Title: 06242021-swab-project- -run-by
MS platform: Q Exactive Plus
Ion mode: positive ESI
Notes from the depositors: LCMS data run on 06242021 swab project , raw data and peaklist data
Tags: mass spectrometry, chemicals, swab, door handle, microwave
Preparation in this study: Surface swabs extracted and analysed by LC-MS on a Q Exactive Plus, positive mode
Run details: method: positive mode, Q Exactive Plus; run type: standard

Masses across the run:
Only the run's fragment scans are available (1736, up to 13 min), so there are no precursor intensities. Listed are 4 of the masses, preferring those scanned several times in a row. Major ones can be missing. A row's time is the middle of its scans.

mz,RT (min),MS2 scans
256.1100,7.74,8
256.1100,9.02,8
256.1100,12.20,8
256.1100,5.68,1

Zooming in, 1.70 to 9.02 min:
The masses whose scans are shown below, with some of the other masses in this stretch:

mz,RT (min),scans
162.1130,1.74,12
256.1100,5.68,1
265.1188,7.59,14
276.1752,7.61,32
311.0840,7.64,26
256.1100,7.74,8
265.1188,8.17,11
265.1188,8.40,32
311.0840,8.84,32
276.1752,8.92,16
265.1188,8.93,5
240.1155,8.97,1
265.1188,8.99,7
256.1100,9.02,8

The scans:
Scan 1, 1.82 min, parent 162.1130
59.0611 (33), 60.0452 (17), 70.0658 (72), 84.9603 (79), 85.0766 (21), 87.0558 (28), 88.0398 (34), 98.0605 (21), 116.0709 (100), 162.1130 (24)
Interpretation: Composition C7H16NO3+; not identified further.
Peak assignments:
  162.1130: C7H16NO3+ precursor
  116.0709: C5H10NO2+ (C2H6O lost)
  98.0605: C5H8NO+
  88.0398: C3H6NO2+ (C4H10O lost)
  70.0658: C4H8N+ (C3H8O3 lost)
  60.0452: C2H6NO+

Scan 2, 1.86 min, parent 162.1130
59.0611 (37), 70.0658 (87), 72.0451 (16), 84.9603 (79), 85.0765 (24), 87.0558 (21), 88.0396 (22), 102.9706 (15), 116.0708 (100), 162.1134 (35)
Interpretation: Composition C7H16NO3+; not identified further.
Peak assignments:
  162.1134: C7H16NO3+ precursor
  116.0708: C5H10NO2+ (C2H6O lost)
  88.0396: C3H6NO2+ (C4H10O lost)
  72.0451: C3H6NO+ (C4H10O2 lost)
  70.0658: C4H8N+ (C3H8O3 lost)

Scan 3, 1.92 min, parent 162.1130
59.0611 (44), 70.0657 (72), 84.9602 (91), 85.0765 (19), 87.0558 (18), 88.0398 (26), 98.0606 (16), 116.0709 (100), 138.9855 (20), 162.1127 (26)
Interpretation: Composition C7H16NO3+; not identified further.
Peak assignments:
  162.1127: C7H16NO3+ precursor
  116.0709: C5H10NO2+ (C2H6O lost)
  98.0606: C5H8NO+
  88.0398: C3H6NO2+ (C4H10O lost)
  70.0657: C4H8N+ (C3H8O3 lost)

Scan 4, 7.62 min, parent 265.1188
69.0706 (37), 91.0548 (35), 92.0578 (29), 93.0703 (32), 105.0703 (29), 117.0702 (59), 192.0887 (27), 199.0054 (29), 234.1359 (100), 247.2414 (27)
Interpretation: Tentative composition C13H17N2O4+. This scan alone may not settle the call.
Ranked candidates for C13H16N2O4 [M+H]+:
  4-amino-1-benzylpyrrolidine-2,4-dicarboxylic acid, NC1(C(=O)O)CC(C(=O)O)N(Cc2ccccc2)C1, p=0.10
  none of these, p=0.90
Peak assignments:
  192.0887: C10H12N2O2+•
  117.0702: C9H9+
  105.0703: C8H9+
  93.0703: C7H9+
  91.0548: C7H7+
  69.0706: C5H9+

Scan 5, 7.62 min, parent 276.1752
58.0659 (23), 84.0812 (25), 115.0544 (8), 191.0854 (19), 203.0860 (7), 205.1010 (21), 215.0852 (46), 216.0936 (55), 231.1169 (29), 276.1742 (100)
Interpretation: Likely cyclobenzaprine, CN(C)CCC=C1c2ccccc2C=Cc2ccccc21 (C20H21N, [M+H]+).
Ranked candidates for C20H21N [M+H]+:
  cyclobenzaprine, CN(C)CCC=C1c2ccccc2C=Cc2ccccc21, p=0.76
  none of these, p=0.24
Peak assignments:
  276.1742: C20H22N+ precursor
  231.1169: C18H15+ (C2H7N lost)
  216.0936: C17H12+•
  205.1010: C16H13+ (piece *C=C1c2ccccc2C=Cc2ccccc21)
  203.0860: C16H11+ (piece *C=C1c2ccccc2C=Cc2ccccc21)
  191.0854: C15H11+ (C5H11N lost)
  115.0544: C9H7+
  84.0812: C5H10N+
  58.0659: C3H8N+ dimethyliminium

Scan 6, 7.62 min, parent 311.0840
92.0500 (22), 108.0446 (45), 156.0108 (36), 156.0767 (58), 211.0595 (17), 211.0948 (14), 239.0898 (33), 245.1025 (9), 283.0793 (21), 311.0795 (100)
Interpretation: Likely Sulfadimethoxine, COc1cc(NS(=O)(=O)c2ccc(N)cc2)nc(OC)n1 or a close isomer (C12H14N4O4S, [M+H]+).
Ranked candidates for C12H14N4O4S [M+H]+:
  Sulfadimethoxine, COc1cc(NS(=O)(=O)c2ccc(N)cc2)nc(OC)n1, p=0.45
  Sulfadoxine, COc1ncnc(NS(=O)(=O)c2ccc(N)cc2)c1OC, p=0.16
  sulphamoprine, COc1cc(OC)nc(NS(=O)(=O)c2ccc(N)cc2)n1, p=0.07
  none of these, p=0.32
Peak assignments:
  311.0795: C12H15N4O4S+ precursor
  239.0898: C10H13N3O4+•
  211.0948: C9H13N3O3+•
  211.0595: C8H9N3O4+•
  156.0767: C6H10N3O2+
  156.0108: C6H6NO2S+
  108.0446: C6H6NO+
  92.0500: C6H6N+

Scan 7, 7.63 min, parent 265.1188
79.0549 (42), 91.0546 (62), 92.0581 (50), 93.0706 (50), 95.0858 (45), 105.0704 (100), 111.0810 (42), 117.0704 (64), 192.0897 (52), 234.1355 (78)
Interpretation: Tentative composition C13H17N2O4+. This scan alone may not settle the call.
Peak assignments:
  192.0897: C10H12N2O2+•
  117.0704: C9H9+
  111.0810: C7H11O+
  105.0704: C8H9+
  95.0858: C7H11+
  93.0706: C7H9+
  91.0546: C7H7+
  79.0549: C6H7+

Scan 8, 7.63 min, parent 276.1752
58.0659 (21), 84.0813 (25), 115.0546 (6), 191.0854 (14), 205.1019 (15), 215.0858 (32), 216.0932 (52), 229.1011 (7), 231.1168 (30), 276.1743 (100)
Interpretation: Likely cyclobenzaprine, CN(C)CCC=C1c2ccccc2C=Cc2ccccc21 (C20H21N, [M+H]+).
Ranked candidates for C20H21N [M+H]+:
  cyclobenzaprine, CN(C)CCC=C1c2ccccc2C=Cc2ccccc21, p=0.76
  none of these, p=0.24
Peak assignments:
  276.1743: C20H22N+ precursor
  231.1168: C18H15+ (C2H7N lost)
  216.0932: C17H12+•
  205.1019: C16H13+ (piece *C=C1c2ccccc2C=Cc2ccccc21)
  191.0854: C15H11+ (C5H11N lost)
  115.0546: C9H7+
  84.0813: C5H10N+
  58.0659: C3H8N+ dimethyliminium

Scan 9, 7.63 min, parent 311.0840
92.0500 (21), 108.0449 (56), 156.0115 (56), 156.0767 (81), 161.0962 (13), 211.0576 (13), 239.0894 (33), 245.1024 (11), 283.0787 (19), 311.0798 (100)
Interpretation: Tentatively Sulfadimethoxine, COc1cc(NS(=O)(=O)c2ccc(N)cc2)nc(OC)n1 or a related isomer (C12H14N4O4S, [M+H]+).
Ranked candidates for C12H14N4O4S [M+H]+:
  Sulfadimethoxine, COc1cc(NS(=O)(=O)c2ccc(N)cc2)nc(OC)n1, p=0.44
  Sulfadoxine, COc1ncnc(NS(=O)(=O)c2ccc(N)cc2)c1OC, p=0.16
  sulphamoprine, COc1cc(OC)nc(NS(=O)(=O)c2ccc(N)cc2)n1, p=0.07
  none of these, p=0.33
Peak assignments:
  311.0798: C12H15N4O4S+ precursor
  239.0894: C10H13N3O4+•
  156.0767: C6H10N3O2+
  156.0115: C6H6NO2S+
  108.0449: C6H6NO+
  92.0500: C6H6N+

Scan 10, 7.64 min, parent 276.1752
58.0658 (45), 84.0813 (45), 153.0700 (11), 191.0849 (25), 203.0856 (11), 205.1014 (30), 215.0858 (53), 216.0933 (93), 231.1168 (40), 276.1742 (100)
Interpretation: Likely cyclobenzaprine, CN(C)CCC=C1c2ccccc2C=Cc2ccccc21 (C20H21N, [M+H]+).
Ranked candidates for C20H21N [M+H]+:
  cyclobenzaprine, CN(C)CCC=C1c2ccccc2C=Cc2ccccc21, p=0.76
  none of these, p=0.24
Peak assignments:
  276.1742: C20H22N+ precursor
  231.1168: C18H15+ (C2H7N lost)
  216.0933: C17H12+•
  205.1014: C16H13+ (piece *C=C1c2ccccc2C=Cc2ccccc21)
  203.0856: C16H11+ (piece *C=C1c2ccccc2C=Cc2ccccc21)
  191.0849: C15H11+ (C5H11N lost)
  153.0700: C12H9+
  84.0813: C5H10N+
  58.0658: C3H8N+ dimethyliminium

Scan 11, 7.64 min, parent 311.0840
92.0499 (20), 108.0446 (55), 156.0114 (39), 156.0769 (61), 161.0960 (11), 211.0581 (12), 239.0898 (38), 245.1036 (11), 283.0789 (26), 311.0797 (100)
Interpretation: Likely Sulfadimethoxine, COc1cc(NS(=O)(=O)c2ccc(N)cc2)nc(OC)n1 or a close isomer (C12H14N4O4S, [M+H]+).
Ranked candidates for C12H14N4O4S [M+H]+:
  Sulfadimethoxine, COc1cc(NS(=O)(=O)c2ccc(N)cc2)nc(OC)n1, p=0.45
  Sulfadoxine, COc1ncnc(NS(=O)(=O)c2ccc(N)cc2)c1OC, p=0.16
  sulphamoprine, COc1cc(OC)nc(NS(=O)(=O)c2ccc(N)cc2)n1, p=0.07
  none of these, p=0.32
Peak assignments:
  311.0797: C12H15N4O4S+ precursor
  245.1036: C12H13N4O2+ (H2O2S lost)
  239.0898: C10H13N3O4+•
  211.0581: C8H9N3O4+•
  156.0769: C6H10N3O2+
  156.0114: C6H6NO2S+
  108.0446: C6H6NO+
  92.0499: C6H6N+

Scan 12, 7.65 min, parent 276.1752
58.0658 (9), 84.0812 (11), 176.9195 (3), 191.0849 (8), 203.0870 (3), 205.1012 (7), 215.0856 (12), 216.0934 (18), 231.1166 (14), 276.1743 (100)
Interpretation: Likely cyclobenzaprine, CN(C)CCC=C1c2ccccc2C=Cc2ccccc21 (C20H21N, [M+H]+).
Ranked candidates for C20H21N [M+H]+:
  cyclobenzaprine, CN(C)CCC=C1c2ccccc2C=Cc2ccccc21, p=0.75
  none of these, p=0.25
Peak assignments:
  276.1743: C20H22N+ precursor
  231.1166: C18H15+ (C2H7N lost)
  216.0934: C17H12+•
  205.1012: C16H13+ (piece *C=C1c2ccccc2C=Cc2ccccc21)
  191.0849: C15H11+ (C5H11N lost)
  84.0812: C5H10N+
  58.0658: C3H8N+ dimethyliminium

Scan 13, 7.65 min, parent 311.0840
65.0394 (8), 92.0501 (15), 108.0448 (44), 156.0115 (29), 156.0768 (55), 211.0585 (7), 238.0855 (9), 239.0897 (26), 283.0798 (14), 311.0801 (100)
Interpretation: Likely Sulfadimethoxine, COc1cc(NS(=O)(=O)c2ccc(N)cc2)nc(OC)n1 or a close isomer (C12H14N4O4S, [M+H]+).
Ranked candidates for C12H14N4O4S [M+H]+:
  Sulfadimethoxine, COc1cc(NS(=O)(=O)c2ccc(N)cc2)nc(OC)n1, p=0.45
  Sulfadoxine, COc1ncnc(NS(=O)(=O)c2ccc(N)cc2)c1OC, p=0.16
  sulphamoprine, COc1cc(OC)nc(NS(=O)(=O)c2ccc(N)cc2)n1, p=0.07
  none of these, p=0.32
Peak assignments:
  311.0801: C12H15N4O4S+ precursor
  239.0897: C10H13N3O4+•
  211.0585: C8H9N3O4+•
  156.0768: C6H10N3O2+
  156.0115: C6H6NO2S+
  108.0448: C6H6NO+
  92.0501: C6H6N+
  65.0394: C5H5+

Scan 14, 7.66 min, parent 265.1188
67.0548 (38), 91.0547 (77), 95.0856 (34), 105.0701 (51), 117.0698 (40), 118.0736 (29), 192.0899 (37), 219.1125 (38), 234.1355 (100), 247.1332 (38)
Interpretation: Tentative composition C13H17N2O4+.
Peak assignments:
  219.1125: C12H15N2O2+ (CH2O2 lost)
  192.0899: C10H12N2O2+•
  117.0698: C9H9+
  105.0701: C8H9+
  95.0856: C7H11+
  91.0547: C7H7+
  67.0548: C5H7+

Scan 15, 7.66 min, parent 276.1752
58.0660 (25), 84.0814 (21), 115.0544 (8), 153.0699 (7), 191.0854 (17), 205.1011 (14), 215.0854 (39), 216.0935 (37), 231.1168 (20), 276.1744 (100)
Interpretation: Likely cyclobenzaprine, CN(C)CCC=C1c2ccccc2C=Cc2ccccc21 (C20H21N, [M+H]+).
Ranked candidates for C20H21N [M+H]+:
  cyclobenzaprine, CN(C)CCC=C1c2ccccc2C=Cc2ccccc21, p=0.76
  none of these, p=0.24
Peak assignments:
  276.1744: C20H22N+ precursor
  231.1168: C18H15+ (C2H7N lost)
  216.0935: C17H12+•
  205.1011: C16H13+ (piece *C=C1c2ccccc2C=Cc2ccccc21)
  191.0854: C15H11+ (C5H11N lost)
  153.0699: C12H9+
  115.0544: C9H7+
  84.0814: C5H10N+
  58.0660: C3H8N+ dimethyliminium

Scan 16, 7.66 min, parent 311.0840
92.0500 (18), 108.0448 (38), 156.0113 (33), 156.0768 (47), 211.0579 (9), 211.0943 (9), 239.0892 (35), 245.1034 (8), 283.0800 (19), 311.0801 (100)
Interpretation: Tentatively Sulfadimethoxine, COc1cc(NS(=O)(=O)c2ccc(N)cc2)nc(OC)n1 or a related isomer (C12H14N4O4S, [M+H]+).
Ranked candidates for C12H14N4O4S [M+H]+:
  Sulfadimethoxine, COc1cc(NS(=O)(=O)c2ccc(N)cc2)nc(OC)n1, p=0.44
  Sulfadoxine, COc1ncnc(NS(=O)(=O)c2ccc(N)cc2)c1OC, p=0.16
  sulphamoprine, COc1cc(OC)nc(NS(=O)(=O)c2ccc(N)cc2)n1, p=0.07
  none of these, p=0.33
Peak assignments:
  311.0801: C12H15N4O4S+ precursor
  245.1034: C12H13N4O2+ (H2O2S lost)
  211.0943: C9H13N3O3+•
  211.0579: C8H9N3O4+•
  156.0768: C6H10N3O2+
  156.0113: C6H6NO2S+
  108.0448: C6H6NO+
  92.0500: C6H6N+

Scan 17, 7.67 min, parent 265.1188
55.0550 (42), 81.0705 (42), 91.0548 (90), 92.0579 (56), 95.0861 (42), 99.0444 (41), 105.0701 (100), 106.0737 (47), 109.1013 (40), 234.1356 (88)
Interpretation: Tentative composition C13H17N2O4+. This scan alone may not settle the call.
Ranked candidates for C13H16N2O4 [M+H]+:
  4-amino-1-benzylpyrrolidine-2,4-dicarboxylic acid, NC1(C(=O)O)CC(C(=O)O)N(Cc2ccccc2)C1, p=0.10
  none of these, p=0.90
Peak assignments:
  109.1013: C8H13+
  105.0701: C8H9+
  99.0444: C5H7O2+
  95.0861: C7H11+
  91.0548: C7H7+
  81.0705: C6H9+
  55.0550: C4H7+

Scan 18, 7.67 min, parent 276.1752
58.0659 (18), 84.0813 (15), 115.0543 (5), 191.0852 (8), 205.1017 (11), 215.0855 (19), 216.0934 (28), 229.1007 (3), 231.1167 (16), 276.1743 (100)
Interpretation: Likely cyclobenzaprine, CN(C)CCC=C1c2ccccc2C=Cc2ccccc21 (C20H21N, [M+H]+).
Ranked candidates for C20H21N [M+H]+:
  cyclobenzaprine, CN(C)CCC=C1c2ccccc2C=Cc2ccccc21, p=0.76
  none of these, p=0.24
Peak assignments:
  276.1743: C20H22N+ precursor
  231.1167: C18H15+ (C2H7N lost)
  216.0934: C17H12+•
  205.1017: C16H13+ (piece *C=C1c2ccccc2C=Cc2ccccc21)
  191.0852: C15H11+ (C5H11N lost)
  115.0543: C9H7+
  84.0813: C5H10N+
  58.0659: C3H8N+ dimethyliminium

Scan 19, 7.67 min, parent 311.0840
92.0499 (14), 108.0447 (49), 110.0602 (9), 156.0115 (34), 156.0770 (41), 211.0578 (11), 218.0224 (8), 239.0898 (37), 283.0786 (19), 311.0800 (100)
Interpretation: Tentatively Sulfadimethoxine, COc1cc(NS(=O)(=O)c2ccc(N)cc2)nc(OC)n1 or a related isomer (C12H14N4O4S, [M+H]+).
Ranked candidates for C12H14N4O4S [M+H]+:
  Sulfadimethoxine, COc1cc(NS(=O)(=O)c2ccc(N)cc2)nc(OC)n1, p=0.45
  Sulfadoxine, COc1ncnc(NS(=O)(=O)c2ccc(N)cc2)c1OC, p=0.16
  sulphamoprine, COc1cc(OC)nc(NS(=O)(=O)c2ccc(N)cc2)n1, p=0.07
  none of these, p=0.32
Peak assignments:
  311.0800: C12H15N4O4S+ precursor
  239.0898: C10H13N3O4+•
  218.0224: C6H8N3O4S+ (C6H7N lost)
  156.0770: C6H10N3O2+
  156.0115: C6H6NO2S+
  110.0602: C6H8NO+
  108.0447: C6H6NO+
  92.0499: C6H6N+

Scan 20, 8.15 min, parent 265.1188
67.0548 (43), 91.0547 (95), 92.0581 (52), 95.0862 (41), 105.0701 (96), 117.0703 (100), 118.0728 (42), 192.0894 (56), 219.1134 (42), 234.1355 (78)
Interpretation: Tentative composition C13H17N2O4+.
Peak assignments:
  219.1134: C12H15N2O2+ (CH2O2 lost)
  192.0894: C10H12N2O2+•
  117.0703: C9H9+
  105.0701: C8H9+
  95.0862: C7H11+
  91.0547: C7H7+
  67.0548: C5H7+

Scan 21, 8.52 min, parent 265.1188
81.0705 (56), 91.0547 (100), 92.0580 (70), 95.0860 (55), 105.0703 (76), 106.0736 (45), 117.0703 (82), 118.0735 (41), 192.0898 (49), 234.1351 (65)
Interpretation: Tentative composition C13H17N2O4+.
Peak assignments:
  192.0898: C10H12N2O2+•
  117.0703: C9H9+
  105.0703: C8H9+
  95.0860: C7H11+
  91.0547: C7H7+
  81.0705: C6H9+

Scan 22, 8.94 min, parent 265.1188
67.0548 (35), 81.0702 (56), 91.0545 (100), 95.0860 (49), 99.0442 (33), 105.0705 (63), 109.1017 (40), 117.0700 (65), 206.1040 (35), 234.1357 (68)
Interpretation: Tentative composition C13H17N2O4+.
Peak assignments:
  117.0700: C9H9+
  109.1017: C8H13+
  105.0705: C8H9+
  99.0442: C5H7O2+
  95.0860: C7H11+
  91.0545: C7H7+
  81.0702: C6H9+
  67.0548: C5H7+

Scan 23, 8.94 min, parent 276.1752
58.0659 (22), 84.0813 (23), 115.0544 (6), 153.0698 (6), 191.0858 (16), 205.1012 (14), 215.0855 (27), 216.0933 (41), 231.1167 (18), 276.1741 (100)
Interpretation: Likely cyclobenzaprine, CN(C)CCC=C1c2ccccc2C=Cc2ccccc21 (C20H21N, [M+H]+).
Ranked candidates for C20H21N [M+H]+:
  cyclobenzaprine, CN(C)CCC=C1c2ccccc2C=Cc2ccccc21, p=0.76
  none of these, p=0.24
Peak assignments:
  276.1741: C20H22N+ precursor
  231.1167: C18H15+ (C2H7N lost)
  216.0933: C17H12+•
  205.1012: C16H13+ (piece *C=C1c2ccccc2C=Cc2ccccc21)
  191.0858: C15H11+ (C5H11N lost)
  153.0698: C12H9+
  115.0544: C9H7+
  84.0813: C5H10N+
  58.0659: C3H8N+ dimethyliminium

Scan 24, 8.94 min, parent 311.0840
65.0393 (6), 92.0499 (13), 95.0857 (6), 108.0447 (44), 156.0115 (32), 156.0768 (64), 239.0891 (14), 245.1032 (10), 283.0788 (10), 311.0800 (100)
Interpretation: Tentatively Sulfadimethoxine, COc1cc(NS(=O)(=O)c2ccc(N)cc2)nc(OC)n1 or a related isomer (C12H14N4O4S, [M+H]+).
Ranked candidates for C12H14N4O4S [M+H]+:
  Sulfadimethoxine, COc1cc(NS(=O)(=O)c2ccc(N)cc2)nc(OC)n1, p=0.44
  Sulfadoxine, COc1ncnc(NS(=O)(=O)c2ccc(N)cc2)c1OC, p=0.16
  sulphamoprine, COc1cc(OC)nc(NS(=O)(=O)c2ccc(N)cc2)n1, p=0.07
  none of these, p=0.33
Peak assignments:
  311.0800: C12H15N4O4S+ precursor
  245.1032: C12H13N4O2+ (H2O2S lost)
  156.0768: C6H10N3O2+
  156.0115: C6H6NO2S+
  108.0447: C6H6NO+
  95.0857: C7H11+
  92.0499: C6H6N+
  65.0393: C5H5+

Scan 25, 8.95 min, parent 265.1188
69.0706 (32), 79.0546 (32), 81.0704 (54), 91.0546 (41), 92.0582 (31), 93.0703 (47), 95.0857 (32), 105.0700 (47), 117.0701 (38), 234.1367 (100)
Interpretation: Tentative composition C13H17N2O4+.
Peak assignments:
  117.0701: C9H9+
  105.0700: C8H9+
  95.0857: C7H11+
  93.0703: C7H9+
  91.0546: C7H7+
  81.0704: C6H9+
  79.0546: C6H7+
  69.0706: C5H9+

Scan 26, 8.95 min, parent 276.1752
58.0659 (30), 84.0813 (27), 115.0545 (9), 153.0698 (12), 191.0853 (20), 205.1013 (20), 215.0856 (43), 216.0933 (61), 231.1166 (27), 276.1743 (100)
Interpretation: Likely cyclobenzaprine, CN(C)CCC=C1c2ccccc2C=Cc2ccccc21 (C20H21N, [M+H]+).
Ranked candidates for C20H21N [M+H]+:
  cyclobenzaprine, CN(C)CCC=C1c2ccccc2C=Cc2ccccc21, p=0.76
  none of these, p=0.24
Peak assignments:
  276.1743: C20H22N+ precursor
  231.1166: C18H15+ (C2H7N lost)
  216.0933: C17H12+•
  205.1013: C16H13+ (piece *C=C1c2ccccc2C=Cc2ccccc21)
  191.0853: C15H11+ (C5H11N lost)
  153.0698: C12H9+
  115.0545: C9H7+
  84.0813: C5H10N+
  58.0659: C3H8N+ dimethyliminium

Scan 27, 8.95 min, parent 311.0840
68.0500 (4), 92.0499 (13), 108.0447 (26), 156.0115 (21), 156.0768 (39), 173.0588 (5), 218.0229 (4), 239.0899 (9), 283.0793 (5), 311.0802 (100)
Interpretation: Tentatively Sulfadimethoxine, COc1cc(NS(=O)(=O)c2ccc(N)cc2)nc(OC)n1 or a related isomer (C12H14N4O4S, [M+H]+).
Ranked candidates for C12H14N4O4S [M+H]+:
  Sulfadimethoxine, COc1cc(NS(=O)(=O)c2ccc(N)cc2)nc(OC)n1, p=0.44
  Sulfadoxine, COc1ncnc(NS(=O)(=O)c2ccc(N)cc2)c1OC, p=0.16
  sulphamoprine, COc1cc(OC)nc(NS(=O)(=O)c2ccc(N)cc2)n1, p=0.07
  none of these, p=0.33
Peak assignments:
  311.0802: C12H15N4O4S+ precursor
  239.0899: C10H13N3O4+•
  218.0229: C6H8N3O4S+ (C6H7N lost)
  173.0588: C9H7N3O+•
  156.0768: C6H10N3O2+
  156.0115: C6H6NO2S+
  108.0447: C6H6NO+
  92.0499: C6H6N+
  68.0500: C4H6N+

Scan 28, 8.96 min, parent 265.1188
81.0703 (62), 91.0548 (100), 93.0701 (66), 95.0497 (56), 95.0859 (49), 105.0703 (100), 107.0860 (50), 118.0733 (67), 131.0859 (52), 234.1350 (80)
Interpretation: Tentative composition C13H17N2O4+.
Peak assignments:
  131.0859: C10H11+
  107.0860: C8H11+
  105.0703: C8H9+
  95.0859: C7H11+
  95.0497: C6H7O+
  93.0701: C7H9+
  91.0548: C7H7+
  81.0703: C6H9+

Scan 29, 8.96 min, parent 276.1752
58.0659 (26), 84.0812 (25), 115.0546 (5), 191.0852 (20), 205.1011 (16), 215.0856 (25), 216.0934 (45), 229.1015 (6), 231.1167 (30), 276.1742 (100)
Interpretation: Likely cyclobenzaprine, CN(C)CCC=C1c2ccccc2C=Cc2ccccc21 (C20H21N, [M+H]+). Likely class: Dibenzocycloheptenes.
Ranked candidates for C20H21N [M+H]+:
  cyclobenzaprine, CN(C)CCC=C1c2ccccc2C=Cc2ccccc21, p=0.76
  none of these, p=0.24
Peak assignments:
  276.1742: C20H22N+ precursor
  231.1167: C18H15+ (C2H7N lost)
  216.0934: C17H12+•
  205.1011: C16H13+ (piece *C=C1c2ccccc2C=Cc2ccccc21)
  191.0852: C15H11+ (C5H11N lost)
  115.0546: C9H7+
  84.0812: C5H10N+
  58.0659: C3H8N+ dimethyliminium

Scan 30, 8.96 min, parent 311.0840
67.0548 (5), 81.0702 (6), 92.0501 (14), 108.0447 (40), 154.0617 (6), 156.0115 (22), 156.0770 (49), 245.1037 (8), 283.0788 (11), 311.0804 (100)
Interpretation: Tentatively Sulfadimethoxine, COc1cc(NS(=O)(=O)c2ccc(N)cc2)nc(OC)n1 or a related isomer (C12H14N4O4S, [M+H]+).
Ranked candidates for C12H14N4O4S [M+H]+:
  Sulfadimethoxine, COc1cc(NS(=O)(=O)c2ccc(N)cc2)nc(OC)n1, p=0.43
  Sulfadoxine, COc1ncnc(NS(=O)(=O)c2ccc(N)cc2)c1OC, p=0.16
  sulphamoprine, COc1cc(OC)nc(NS(=O)(=O)c2ccc(N)cc2)n1, p=0.07
  none of these, p=0.34
Peak assignments:
  311.0804: C12H15N4O4S+ precursor
  245.1037: C12H13N4O2+ (H2O2S lost)
  156.0770: C6H10N3O2+
  156.0115: C6H6NO2S+
  154.0617: C6H8N3O2+
  108.0447: C6H6NO+
  92.0501: C6H6N+
  81.0702: C6H9+
  67.0548: C5H7+

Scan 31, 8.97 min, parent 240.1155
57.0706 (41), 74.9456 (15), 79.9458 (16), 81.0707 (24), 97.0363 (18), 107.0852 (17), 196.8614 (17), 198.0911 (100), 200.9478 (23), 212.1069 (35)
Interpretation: Tentative composition C13H19ClNO+. This scan alone may not settle the call.

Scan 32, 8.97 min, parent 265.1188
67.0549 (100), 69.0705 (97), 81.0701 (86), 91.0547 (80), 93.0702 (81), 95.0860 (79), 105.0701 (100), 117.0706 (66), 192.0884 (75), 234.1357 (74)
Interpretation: Ion C13H17N2O4+, likely [M+H]+ of C13H16N2O4; structure open. This scan alone may not settle the call.
Peak assignments:
  117.0706: C9H9+
  105.0701: C8H9+
  95.0860: C7H11+
  93.0702: C7H9+
  91.0547: C7H7+
  81.0701: C6H9+
  69.0705: C5H9+
  67.0549: C5H7+

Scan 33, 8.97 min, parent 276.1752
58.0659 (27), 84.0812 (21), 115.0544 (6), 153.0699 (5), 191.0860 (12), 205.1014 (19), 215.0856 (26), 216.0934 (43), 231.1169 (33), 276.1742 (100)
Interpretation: Likely cyclobenzaprine, CN(C)CCC=C1c2ccccc2C=Cc2ccccc21 (C20H21N, [M+H]+).
Ranked candidates for C20H21N [M+H]+:
  cyclobenzaprine, CN(C)CCC=C1c2ccccc2C=Cc2ccccc21, p=0.76
  none of these, p=0.24
Peak assignments:
  276.1742: C20H22N+ precursor
  231.1169: C18H15+ (C2H7N lost)
  216.0934: C17H12+•
  205.1014: C16H13+ (piece *C=C1c2ccccc2C=Cc2ccccc21)
  191.0860: C15H11+ (C5H11N lost)
  153.0699: C12H9+
  115.0544: C9H7+
  84.0812: C5H10N+
  58.0659: C3H8N+ dimethyliminium

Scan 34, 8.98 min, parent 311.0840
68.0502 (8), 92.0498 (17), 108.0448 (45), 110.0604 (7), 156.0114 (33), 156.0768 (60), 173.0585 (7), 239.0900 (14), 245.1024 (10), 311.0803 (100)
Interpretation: Tentatively Sulfadimethoxine, COc1cc(NS(=O)(=O)c2ccc(N)cc2)nc(OC)n1 or a related isomer (C12H14N4O4S, [M+H]+).
Ranked candidates for C12H14N4O4S [M+H]+:
  Sulfadimethoxine, COc1cc(NS(=O)(=O)c2ccc(N)cc2)nc(OC)n1, p=0.45
  Sulfadoxine, COc1ncnc(NS(=O)(=O)c2ccc(N)cc2)c1OC, p=0.16
  sulphamoprine, COc1cc(OC)nc(NS(=O)(=O)c2ccc(N)cc2)n1, p=0.07
  none of these, p=0.32
Peak assignments:
  311.0803: C12H15N4O4S+ precursor
  239.0900: C10H13N3O4+•
  173.0585: C9H7N3O+•
  156.0768: C6H10N3O2+
  156.0114: C6H6NO2S+
  110.0604: C6H8NO+
  108.0448: C6H6NO+
  92.0498: C6H6N+
  68.0502: C4H6N+

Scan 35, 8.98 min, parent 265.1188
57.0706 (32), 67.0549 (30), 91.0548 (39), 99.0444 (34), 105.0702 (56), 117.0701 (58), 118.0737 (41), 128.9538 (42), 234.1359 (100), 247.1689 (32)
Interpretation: Ion C13H17N2O4+, likely [M+H]+ of C13H16N2O4; structure open. This scan alone may not settle the call.
Peak assignments:
  117.0701: C9H9+
  105.0702: C8H9+
  99.0444: C5H7O2+
  91.0548: C7H7+
  67.0549: C5H7+
  57.0706: C4H9+

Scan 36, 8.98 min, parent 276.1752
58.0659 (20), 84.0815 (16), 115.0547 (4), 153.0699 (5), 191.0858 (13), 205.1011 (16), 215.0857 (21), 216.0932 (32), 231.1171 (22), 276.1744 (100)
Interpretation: Likely cyclobenzaprine, CN(C)CCC=C1c2ccccc2C=Cc2ccccc21 (C20H21N, [M+H]+).
Ranked candidates for C20H21N [M+H]+:
  cyclobenzaprine, CN(C)CCC=C1c2ccccc2C=Cc2ccccc21, p=0.76
  none of these, p=0.24
Peak assignments:
  276.1744: C20H22N+ precursor
  231.1171: C18H15+ (C2H7N lost)
  216.0932: C17H12+•
  205.1011: C16H13+ (piece *C=C1c2ccccc2C=Cc2ccccc21)
  191.0858: C15H11+ (C5H11N lost)
  153.0699: C12H9+
  115.0547: C9H7+
  84.0815: C5H10N+
  58.0659: C3H8N+ dimethyliminium

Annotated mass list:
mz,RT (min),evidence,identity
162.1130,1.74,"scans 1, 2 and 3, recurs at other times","C7H16NO3+ (perhaps background, or a peak's tail)"
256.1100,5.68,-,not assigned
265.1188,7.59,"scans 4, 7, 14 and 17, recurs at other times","tentatively C13H17N2O4+ (perhaps background, or a peak's tail)"
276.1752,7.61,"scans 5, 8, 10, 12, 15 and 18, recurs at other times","likely cyclobenzaprine, C20H21N [M+H]+ (perhaps background, or a peak's tail)"
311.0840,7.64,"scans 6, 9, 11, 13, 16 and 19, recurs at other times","likely Sulfadimethoxine or an isomer, C12H14N4O4S [M+H]+, often an added standard (perhaps background, or a peak's tail)"
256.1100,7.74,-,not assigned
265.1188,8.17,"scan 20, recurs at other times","tentatively C13H17N2O4+ (perhaps background, or a peak's tail)"
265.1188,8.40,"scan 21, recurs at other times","tentatively C13H17N2O4+ (perhaps background, or a peak's tail)"
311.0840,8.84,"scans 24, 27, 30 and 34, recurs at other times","tentatively Sulfadimethoxine or an isomer, C12H14N4O4S [M+H]+, often an added standard (perhaps background, or a peak's tail)"
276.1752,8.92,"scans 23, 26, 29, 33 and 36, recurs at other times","likely cyclobenzaprine, C20H21N [M+H]+ (perhaps background, or a peak's tail)"
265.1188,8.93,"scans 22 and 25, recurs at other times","tentatively C13H17N2O4+ (perhaps background, or a peak's tail)"
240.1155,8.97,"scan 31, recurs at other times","tentatively C13H19ClNO+ (perhaps background, or a peak's tail)"
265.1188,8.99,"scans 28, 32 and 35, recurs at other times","probably C13H16N2O4 [M+H]+ (perhaps background, or a peak's tail)"
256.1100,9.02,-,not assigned